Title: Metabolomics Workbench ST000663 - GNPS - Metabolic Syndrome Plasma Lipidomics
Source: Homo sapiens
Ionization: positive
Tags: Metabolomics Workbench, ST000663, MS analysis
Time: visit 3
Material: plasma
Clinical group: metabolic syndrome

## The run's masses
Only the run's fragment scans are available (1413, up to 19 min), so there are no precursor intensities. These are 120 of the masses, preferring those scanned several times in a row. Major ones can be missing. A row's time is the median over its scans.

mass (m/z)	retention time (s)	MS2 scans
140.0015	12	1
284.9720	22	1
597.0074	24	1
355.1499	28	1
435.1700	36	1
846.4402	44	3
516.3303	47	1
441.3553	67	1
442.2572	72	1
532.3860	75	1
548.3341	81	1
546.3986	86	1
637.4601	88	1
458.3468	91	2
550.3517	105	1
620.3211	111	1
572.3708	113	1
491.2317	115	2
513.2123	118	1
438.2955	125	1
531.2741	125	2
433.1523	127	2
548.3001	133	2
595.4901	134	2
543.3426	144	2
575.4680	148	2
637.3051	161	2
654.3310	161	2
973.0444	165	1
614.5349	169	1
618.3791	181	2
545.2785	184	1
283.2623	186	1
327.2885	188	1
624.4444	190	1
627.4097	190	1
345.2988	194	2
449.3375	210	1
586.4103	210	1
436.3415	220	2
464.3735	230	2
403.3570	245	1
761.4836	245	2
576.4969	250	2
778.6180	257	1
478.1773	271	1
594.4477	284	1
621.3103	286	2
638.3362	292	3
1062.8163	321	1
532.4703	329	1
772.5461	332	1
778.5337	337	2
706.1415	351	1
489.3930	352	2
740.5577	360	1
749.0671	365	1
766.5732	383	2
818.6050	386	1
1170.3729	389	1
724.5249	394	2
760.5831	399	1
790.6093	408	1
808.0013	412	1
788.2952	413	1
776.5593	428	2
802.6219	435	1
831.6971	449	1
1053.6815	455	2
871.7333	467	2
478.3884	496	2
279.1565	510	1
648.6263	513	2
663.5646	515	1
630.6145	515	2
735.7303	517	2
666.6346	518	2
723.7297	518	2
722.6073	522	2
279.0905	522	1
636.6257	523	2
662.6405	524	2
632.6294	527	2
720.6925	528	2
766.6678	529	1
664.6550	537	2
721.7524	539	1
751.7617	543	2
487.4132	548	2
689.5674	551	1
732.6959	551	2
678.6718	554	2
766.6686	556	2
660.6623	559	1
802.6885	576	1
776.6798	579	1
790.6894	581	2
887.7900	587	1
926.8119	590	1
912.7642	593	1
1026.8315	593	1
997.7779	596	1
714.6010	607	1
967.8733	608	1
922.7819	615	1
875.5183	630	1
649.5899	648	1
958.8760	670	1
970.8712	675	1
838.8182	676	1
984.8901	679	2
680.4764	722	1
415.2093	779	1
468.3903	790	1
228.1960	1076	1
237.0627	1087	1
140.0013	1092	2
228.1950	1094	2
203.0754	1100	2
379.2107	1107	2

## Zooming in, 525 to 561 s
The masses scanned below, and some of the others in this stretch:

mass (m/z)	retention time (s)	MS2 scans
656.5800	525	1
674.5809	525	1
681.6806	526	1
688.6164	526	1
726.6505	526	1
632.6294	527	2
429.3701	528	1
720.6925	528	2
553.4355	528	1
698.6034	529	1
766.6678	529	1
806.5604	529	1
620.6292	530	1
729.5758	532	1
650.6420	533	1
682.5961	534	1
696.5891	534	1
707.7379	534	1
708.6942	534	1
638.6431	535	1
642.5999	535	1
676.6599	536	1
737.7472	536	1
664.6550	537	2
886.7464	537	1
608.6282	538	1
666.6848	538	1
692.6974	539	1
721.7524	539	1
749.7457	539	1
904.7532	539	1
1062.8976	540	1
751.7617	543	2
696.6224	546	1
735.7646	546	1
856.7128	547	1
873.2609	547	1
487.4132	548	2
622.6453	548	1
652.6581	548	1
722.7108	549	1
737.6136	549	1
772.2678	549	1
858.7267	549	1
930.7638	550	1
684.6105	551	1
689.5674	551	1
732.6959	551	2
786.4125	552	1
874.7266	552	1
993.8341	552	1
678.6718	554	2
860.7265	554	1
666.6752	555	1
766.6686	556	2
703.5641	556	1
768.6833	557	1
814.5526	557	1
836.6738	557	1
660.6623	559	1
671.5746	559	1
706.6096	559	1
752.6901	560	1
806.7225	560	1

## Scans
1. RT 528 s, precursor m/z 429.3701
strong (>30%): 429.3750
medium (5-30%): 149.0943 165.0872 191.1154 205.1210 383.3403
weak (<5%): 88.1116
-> Composition C29H49O2+; not identified further. This scan alone may not settle the call.

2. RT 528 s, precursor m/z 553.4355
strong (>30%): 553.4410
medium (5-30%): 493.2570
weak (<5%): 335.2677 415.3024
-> Tentative composition C40H57O+. This scan alone may not settle the call.

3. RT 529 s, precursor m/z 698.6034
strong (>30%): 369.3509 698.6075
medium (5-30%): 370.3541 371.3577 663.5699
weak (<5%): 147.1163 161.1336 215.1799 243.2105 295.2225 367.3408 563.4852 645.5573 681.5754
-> C45H80NO4+; most likely C45H76O4 as [M+NH4]+. No structure assigned. Class: Steroids and steroid derivatives.
Fragment ions: 698.6075: C45H80NO4+ (precursor); 663.5699: C45H75O3+ (H2O + NH3 lost); 369.3509: C27H45+

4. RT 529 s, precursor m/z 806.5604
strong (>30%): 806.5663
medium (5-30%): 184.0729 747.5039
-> C46H81NO8P+; most likely C46H80NO8P as [M+H]+. No structure assigned. This scan alone may not settle the call.
Fragment ions: 806.5663: C46H81NO8P+ (precursor); 184.0729: C5H15NO4P+

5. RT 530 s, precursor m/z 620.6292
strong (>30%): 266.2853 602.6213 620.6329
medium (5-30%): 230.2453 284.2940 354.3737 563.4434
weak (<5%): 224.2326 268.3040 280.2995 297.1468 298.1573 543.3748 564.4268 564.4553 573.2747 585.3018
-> Composition C41H82NO2+; not identified further. Class: Sphingolipids.
Fragment ions: 620.6329: C41H82NO2+ (precursor); 602.6213: C41H80NO+ (H2O lost); 354.3737: C23H48NO+; 284.2940: C18H38NO+; 280.2995: C19H38N+; 266.2853: C18H36N+
Possible structures for C41H81NO2 [M+H]+ (probability): CCCCCCCCCCCCCC=CC(O)C(C)NC(=O)CCCCCCCCCCCCCCCCCCCCCC (in silico) 0.21; other 0.79

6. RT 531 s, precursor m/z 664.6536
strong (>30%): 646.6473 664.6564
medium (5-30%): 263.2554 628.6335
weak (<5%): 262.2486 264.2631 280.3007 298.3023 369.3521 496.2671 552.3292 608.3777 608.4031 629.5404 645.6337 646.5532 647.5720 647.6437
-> C43H86NO3+; most likely C43H85NO3 as [M+H]+. No structure assigned. This scan alone may not settle the call.
Fragment ions: 664.6564: C43H86NO3+ (precursor); 646.6473: C43H84NO2+ (H2O lost); 280.3007: C19H38N+

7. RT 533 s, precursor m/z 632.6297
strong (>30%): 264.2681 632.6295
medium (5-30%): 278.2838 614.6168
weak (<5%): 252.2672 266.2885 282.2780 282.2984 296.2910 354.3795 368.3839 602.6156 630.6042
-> Composition C42H82NO2+; not identified further.
Fragment ions: 632.6295: C42H82NO2+ (precursor); 282.2780: C18H36NO+; 278.2838: C19H36N+; 264.2681: C18H34N+; 252.2672: C17H34N+

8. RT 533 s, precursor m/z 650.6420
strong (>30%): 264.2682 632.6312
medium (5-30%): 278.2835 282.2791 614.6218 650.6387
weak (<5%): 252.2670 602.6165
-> Lipid: Cer 18:1;O2/24:0 (C42H83NO3, [M+H]+).
Fragment ions: 650.6387: C42H84NO3+ (precursor); 632.6312: C42H82NO2+ (H2O lost); 614.6218: C42H80NO+ (2 H2O lost); 282.2791: C18H36NO+; 278.2835: C19H36N+; 264.2682: C18H34N+; 252.2670: C17H34N+

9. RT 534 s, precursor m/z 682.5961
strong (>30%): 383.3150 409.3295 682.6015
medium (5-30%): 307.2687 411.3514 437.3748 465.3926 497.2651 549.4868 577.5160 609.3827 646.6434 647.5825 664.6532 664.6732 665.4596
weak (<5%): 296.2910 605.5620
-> Composition C41H80NO6+; not identified further. Class: Glycerolipids.
Fragment ions: 682.6015: C41H80NO6+ (precursor); 647.5825: C41H77NO4+•; 577.5160: C37H69O4+; 549.4868: C35H65O4+; 465.3926: C29H53O4+; 409.3295: C25H45O4+; 383.3150: C23H43O4+

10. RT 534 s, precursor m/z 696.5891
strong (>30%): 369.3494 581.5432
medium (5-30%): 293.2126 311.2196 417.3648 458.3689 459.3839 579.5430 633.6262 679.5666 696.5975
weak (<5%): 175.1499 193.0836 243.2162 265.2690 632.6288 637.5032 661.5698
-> C45H78NO4+; most likely C45H74O4 as [M+NH4]+. No structure assigned. Class: Steroids and steroid derivatives. This scan alone may not settle the call.
Fragment ions: 696.5975: C45H78NO4+ (precursor); 679.5666: C45H75O4+ (NH3 lost); 459.3839: C30H51O3+; 369.3494: C27H45+; 311.2196: C18H31O4+; 293.2126: C18H29O3+

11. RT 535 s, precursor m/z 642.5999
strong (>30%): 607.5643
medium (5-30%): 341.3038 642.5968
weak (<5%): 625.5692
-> Lipid: DG 18:0_18:0 (C39H76O5, [M+NH4]+). The spectrum gives chain length, not branching or attachment site.
Fragment ions: 642.5968: C39H80NO5+ (precursor); 607.5643: C39H75O4+ (H2O + NH3 lost); 341.3038: C21H41O3+

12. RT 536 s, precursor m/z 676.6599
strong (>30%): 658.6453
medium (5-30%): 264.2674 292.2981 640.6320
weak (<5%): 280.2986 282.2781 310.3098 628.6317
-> Tentatively the lipid Cer 44:2;O2 (C44H85NO3, [M+H]+).
Fragment ions: 658.6453: C44H84NO2+ (H2O lost); 292.2981: C20H38N+; 264.2674: C18H34N+

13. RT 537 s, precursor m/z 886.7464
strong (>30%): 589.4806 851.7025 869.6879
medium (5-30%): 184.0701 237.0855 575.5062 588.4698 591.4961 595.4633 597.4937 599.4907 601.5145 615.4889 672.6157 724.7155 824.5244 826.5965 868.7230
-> Composition C55H100NO7+; not identified further. This scan alone may not settle the call.

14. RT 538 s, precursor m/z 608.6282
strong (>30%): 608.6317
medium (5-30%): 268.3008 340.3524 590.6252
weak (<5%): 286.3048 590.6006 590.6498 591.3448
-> C40H82NO2+; most likely C40H81NO2 as [M+H]+. No structure assigned. Class: Fatty Acyls.
Fragment ions: 608.6317: C40H82NO2+ (precursor); 590.6252: C40H80NO+ (H2O lost); 268.3008: C18H38N+

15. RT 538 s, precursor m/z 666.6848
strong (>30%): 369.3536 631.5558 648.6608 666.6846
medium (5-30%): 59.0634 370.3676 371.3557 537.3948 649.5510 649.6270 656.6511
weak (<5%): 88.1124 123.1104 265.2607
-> Likely inorganic or metal-containing ion. This scan alone may not settle the call.

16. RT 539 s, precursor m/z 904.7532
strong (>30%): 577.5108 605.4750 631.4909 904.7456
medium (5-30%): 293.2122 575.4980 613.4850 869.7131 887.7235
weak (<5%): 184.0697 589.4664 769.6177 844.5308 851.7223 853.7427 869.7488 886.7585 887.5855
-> The ion is best explained as C55H102NO8+.
Fragment ions: 631.4909: C39H67O6+; 605.4750: C37H65O6+; 577.5108: C36H67NO4+•; 293.2122: C18H29O3+

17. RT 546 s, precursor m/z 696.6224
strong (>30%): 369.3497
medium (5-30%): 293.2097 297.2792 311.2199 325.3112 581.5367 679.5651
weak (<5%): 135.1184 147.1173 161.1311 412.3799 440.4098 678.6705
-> Candidate ion formulas, none certain: C41H82N3O5+, score 0.34. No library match.

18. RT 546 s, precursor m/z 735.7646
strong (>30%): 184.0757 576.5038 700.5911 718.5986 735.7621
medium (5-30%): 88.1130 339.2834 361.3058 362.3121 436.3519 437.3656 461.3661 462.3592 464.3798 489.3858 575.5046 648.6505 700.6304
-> Fragments with one fitting formula: 88.1130 C5H14N+. No confident formula. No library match.

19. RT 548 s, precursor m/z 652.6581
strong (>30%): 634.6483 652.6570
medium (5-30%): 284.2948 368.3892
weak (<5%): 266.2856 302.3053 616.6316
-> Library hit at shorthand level: Cer 42:0;O2 | C42H85NO3 | [M+H]+.
Fragment ions: 652.6570: C42H86NO3+ (precursor); 634.6483: C42H84NO2+ (H2O lost); 368.3892: C24H50NO+; 302.3053: C18H40NO2+; 284.2948: C18H38NO+; 266.2856: C18H36N+

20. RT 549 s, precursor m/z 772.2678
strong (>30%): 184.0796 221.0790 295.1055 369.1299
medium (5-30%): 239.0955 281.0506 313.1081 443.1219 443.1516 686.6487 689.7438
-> Likely siloxane background ion. This scan alone may not settle the call.

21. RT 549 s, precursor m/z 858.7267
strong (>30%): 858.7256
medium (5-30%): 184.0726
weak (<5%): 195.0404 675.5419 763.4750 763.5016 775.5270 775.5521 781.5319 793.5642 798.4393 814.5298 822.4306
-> [M+H]+ of PC O-42:1, C50H100NO7P (rule-based lipid annotation).
Fragment ions: 858.7256: C50H101NO7P+ (precursor); 195.0404: C6H12O5P+; 184.0726: C5H15NO4P+

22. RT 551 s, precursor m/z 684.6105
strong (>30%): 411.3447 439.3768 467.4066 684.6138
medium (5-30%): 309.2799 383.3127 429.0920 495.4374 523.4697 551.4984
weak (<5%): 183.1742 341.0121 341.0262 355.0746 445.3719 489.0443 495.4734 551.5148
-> Lipid: TG 38:0 (C41H78O6, [M+NH4]+). Only the total of carbons and double bonds is known.
Fragment ions: 684.6138: C41H82NO6+ (precursor); 523.4697: C33H63O4+; 495.4374: C31H59O4+; 467.4066: C29H55O4+; 439.3768: C27H51O4+; 411.3447: C25H47O4+; 309.2799: C20H37O2+

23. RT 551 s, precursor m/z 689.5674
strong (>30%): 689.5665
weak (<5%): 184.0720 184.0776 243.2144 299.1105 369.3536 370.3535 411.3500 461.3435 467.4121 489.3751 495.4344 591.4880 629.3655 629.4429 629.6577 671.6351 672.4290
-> Comes out with scan 22, and together they fit one molecule, C41H78O6, as [M+NH4]+ there and [M+Na]+ here. The ion is then C41H78NaO6+.

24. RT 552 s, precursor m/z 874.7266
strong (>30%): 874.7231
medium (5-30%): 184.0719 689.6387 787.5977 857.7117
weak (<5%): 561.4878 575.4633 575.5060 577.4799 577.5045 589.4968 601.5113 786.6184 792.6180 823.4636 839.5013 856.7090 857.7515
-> Level 3: PC 42:0 | C50H100NO8P | [M+H]+.
Fragment ions: 874.7231: C50H101NO8P+ (precursor); 589.4968: C34H70O5P+

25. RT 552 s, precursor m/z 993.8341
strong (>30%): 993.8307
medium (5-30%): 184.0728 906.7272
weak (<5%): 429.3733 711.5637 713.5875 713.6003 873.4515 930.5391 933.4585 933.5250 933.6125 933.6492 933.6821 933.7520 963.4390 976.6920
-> Tentative composition C59H114N2O7P+.
Fragment ions: 993.8307: C59H114N2O7P+ (precursor); 933.7520: C56H104NO7P+•; 906.7272: C54H101NO7P+ (C5H13N lost); 711.5637: C42H80O6P+; 184.0728: C5H15NO4P+

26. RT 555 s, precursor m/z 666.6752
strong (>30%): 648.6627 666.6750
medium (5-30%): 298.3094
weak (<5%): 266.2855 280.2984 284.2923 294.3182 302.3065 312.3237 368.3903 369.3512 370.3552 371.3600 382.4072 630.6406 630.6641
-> C43H88NO3+; most likely C43H87NO3 as [M+H]+. No structure assigned. Class: Sphingolipids. This scan alone may not settle the call.
Fragment ions: 666.6750: C43H88NO3+ (precursor); 648.6627: C43H86NO2+ (H2O lost); 298.3094: C19H40NO+

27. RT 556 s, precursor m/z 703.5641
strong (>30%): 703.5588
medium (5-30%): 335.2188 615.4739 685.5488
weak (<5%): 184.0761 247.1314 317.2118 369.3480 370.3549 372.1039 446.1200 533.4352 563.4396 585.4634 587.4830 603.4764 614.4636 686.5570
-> Likely the lipid CE 18:2;O2 (C45H76O4, [M+Na]+). This ion alone may not settle the call.
Fragment ions: 703.5588: C45H76NaO4+ (precursor); 686.5570: C45H75NaO3+•; 685.5488: C45H74NaO3+ (H2O lost); 615.4739: C40H64NaO3+ (C5H12O lost); 603.4764: C39H64NaO3+; 587.4830: C39H64NaO2+; 585.4634: C39H62NaO2+; 563.4396: C36H60NaO3+; 335.2188: C18H32NaO4+; 317.2118: C20H29O3+

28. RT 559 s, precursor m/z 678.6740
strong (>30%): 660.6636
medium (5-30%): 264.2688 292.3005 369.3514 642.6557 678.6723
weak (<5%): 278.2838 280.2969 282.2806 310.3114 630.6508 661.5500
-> Tentatively the lipid Cer 44:1;O2 (C44H87NO3, [M+H]+).
Fragment ions: 678.6723: C44H88NO3+ (precursor); 660.6636: C44H86NO2+ (H2O lost); 642.6557: C44H84NO+ (2 H2O lost); 369.3514: C27H45+; 310.3114: C20H40NO+; 292.3005: C20H38N+; 278.2838: C19H36N+; 264.2688: C18H34N+

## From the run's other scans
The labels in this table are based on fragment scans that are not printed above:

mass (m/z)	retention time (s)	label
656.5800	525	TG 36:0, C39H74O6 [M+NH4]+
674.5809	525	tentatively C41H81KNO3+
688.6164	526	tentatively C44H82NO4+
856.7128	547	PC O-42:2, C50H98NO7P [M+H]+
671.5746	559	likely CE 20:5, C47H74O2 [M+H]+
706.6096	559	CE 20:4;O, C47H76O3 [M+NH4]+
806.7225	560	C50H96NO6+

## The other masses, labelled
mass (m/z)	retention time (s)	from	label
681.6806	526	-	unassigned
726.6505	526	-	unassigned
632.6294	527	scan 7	C42H82NO2+
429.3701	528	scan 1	probably C29H49O2+
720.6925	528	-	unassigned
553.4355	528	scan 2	tentatively C40H57O+
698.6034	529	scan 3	probably C45H76O4 [M+NH4]+
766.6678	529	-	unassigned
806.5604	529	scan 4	probably C46H80NO8P [M+H]+
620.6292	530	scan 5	C41H82NO2+
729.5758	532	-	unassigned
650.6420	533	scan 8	Cer 18:1;O2/24:0, C42H83NO3 [M+H]+
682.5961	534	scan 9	C41H80NO6+
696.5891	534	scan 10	probably C45H74O4 [M+NH4]+
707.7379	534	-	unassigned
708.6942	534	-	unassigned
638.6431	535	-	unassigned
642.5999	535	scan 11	DG 18:0_18:0, C39H76O5 [M+NH4]+
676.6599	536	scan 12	tentatively Cer 44:2;O2, C44H85NO3 [M+H]+
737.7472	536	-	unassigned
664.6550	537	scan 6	probably C43H85NO3 [M+H]+
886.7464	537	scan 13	probably C55H100NO7+
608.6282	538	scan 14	probably C40H81NO2 [M+H]+
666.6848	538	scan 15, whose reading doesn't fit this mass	unassigned
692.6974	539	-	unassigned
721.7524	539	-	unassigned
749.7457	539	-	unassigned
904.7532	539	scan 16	C55H102NO8+
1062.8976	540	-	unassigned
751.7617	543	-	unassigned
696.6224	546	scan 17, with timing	probably [M+2Na-H]+ of the molecule that gives 652.6581 (putatively Cer 42:0;O2)
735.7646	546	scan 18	unassigned
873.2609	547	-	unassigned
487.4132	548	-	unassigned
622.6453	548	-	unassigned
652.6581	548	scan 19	putatively Cer 42:0;O2, C42H85NO3 [M+H]+
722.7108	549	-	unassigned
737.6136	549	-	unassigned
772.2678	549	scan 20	probably a siloxane background ion
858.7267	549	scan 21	PC O-42:1, C50H100NO7P [M+H]+
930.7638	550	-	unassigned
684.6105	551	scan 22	TG 38:0, C41H78O6 [M+NH4]+
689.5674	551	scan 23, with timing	probably [M+Na]+ of the molecule that gives 684.6105 (TG 38:0)
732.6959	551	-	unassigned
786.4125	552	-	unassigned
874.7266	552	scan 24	PC 42:0, C50H100NO8P [M+H]+
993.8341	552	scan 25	tentatively C59H114N2O7P+
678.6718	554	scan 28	tentatively Cer 44:1;O2, C44H87NO3 [M+H]+
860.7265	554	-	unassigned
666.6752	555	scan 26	probably C43H87NO3 [M+H]+
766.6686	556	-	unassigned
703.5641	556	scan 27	likely CE 18:2;O2, C45H76O4 [M+Na]+
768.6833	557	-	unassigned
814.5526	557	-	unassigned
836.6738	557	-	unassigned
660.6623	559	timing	probably [M+H-H2O]+ of the molecule that gives 678.6718 (tentatively Cer 44:1;O2)
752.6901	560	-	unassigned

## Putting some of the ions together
- At 548 s, 2 masses probably come from one molecule, putatively Cer 42:0;O2 (C42H85NO3): 652.6581 [M+H]+ and 696.6224 [M+2Na-H]+.
- At 551 s, 2 masses probably come from one molecule, TG 38:0 (C41H78O6): 684.6105 [M+NH4]+ and 689.5674 [M+Na]+.
- At 554 s, 2 masses probably come from one molecule, tentatively Cer 44:1;O2 (C44H87NO3): 678.6718 [M+H]+ and 660.6623 [M+H-H2O]+.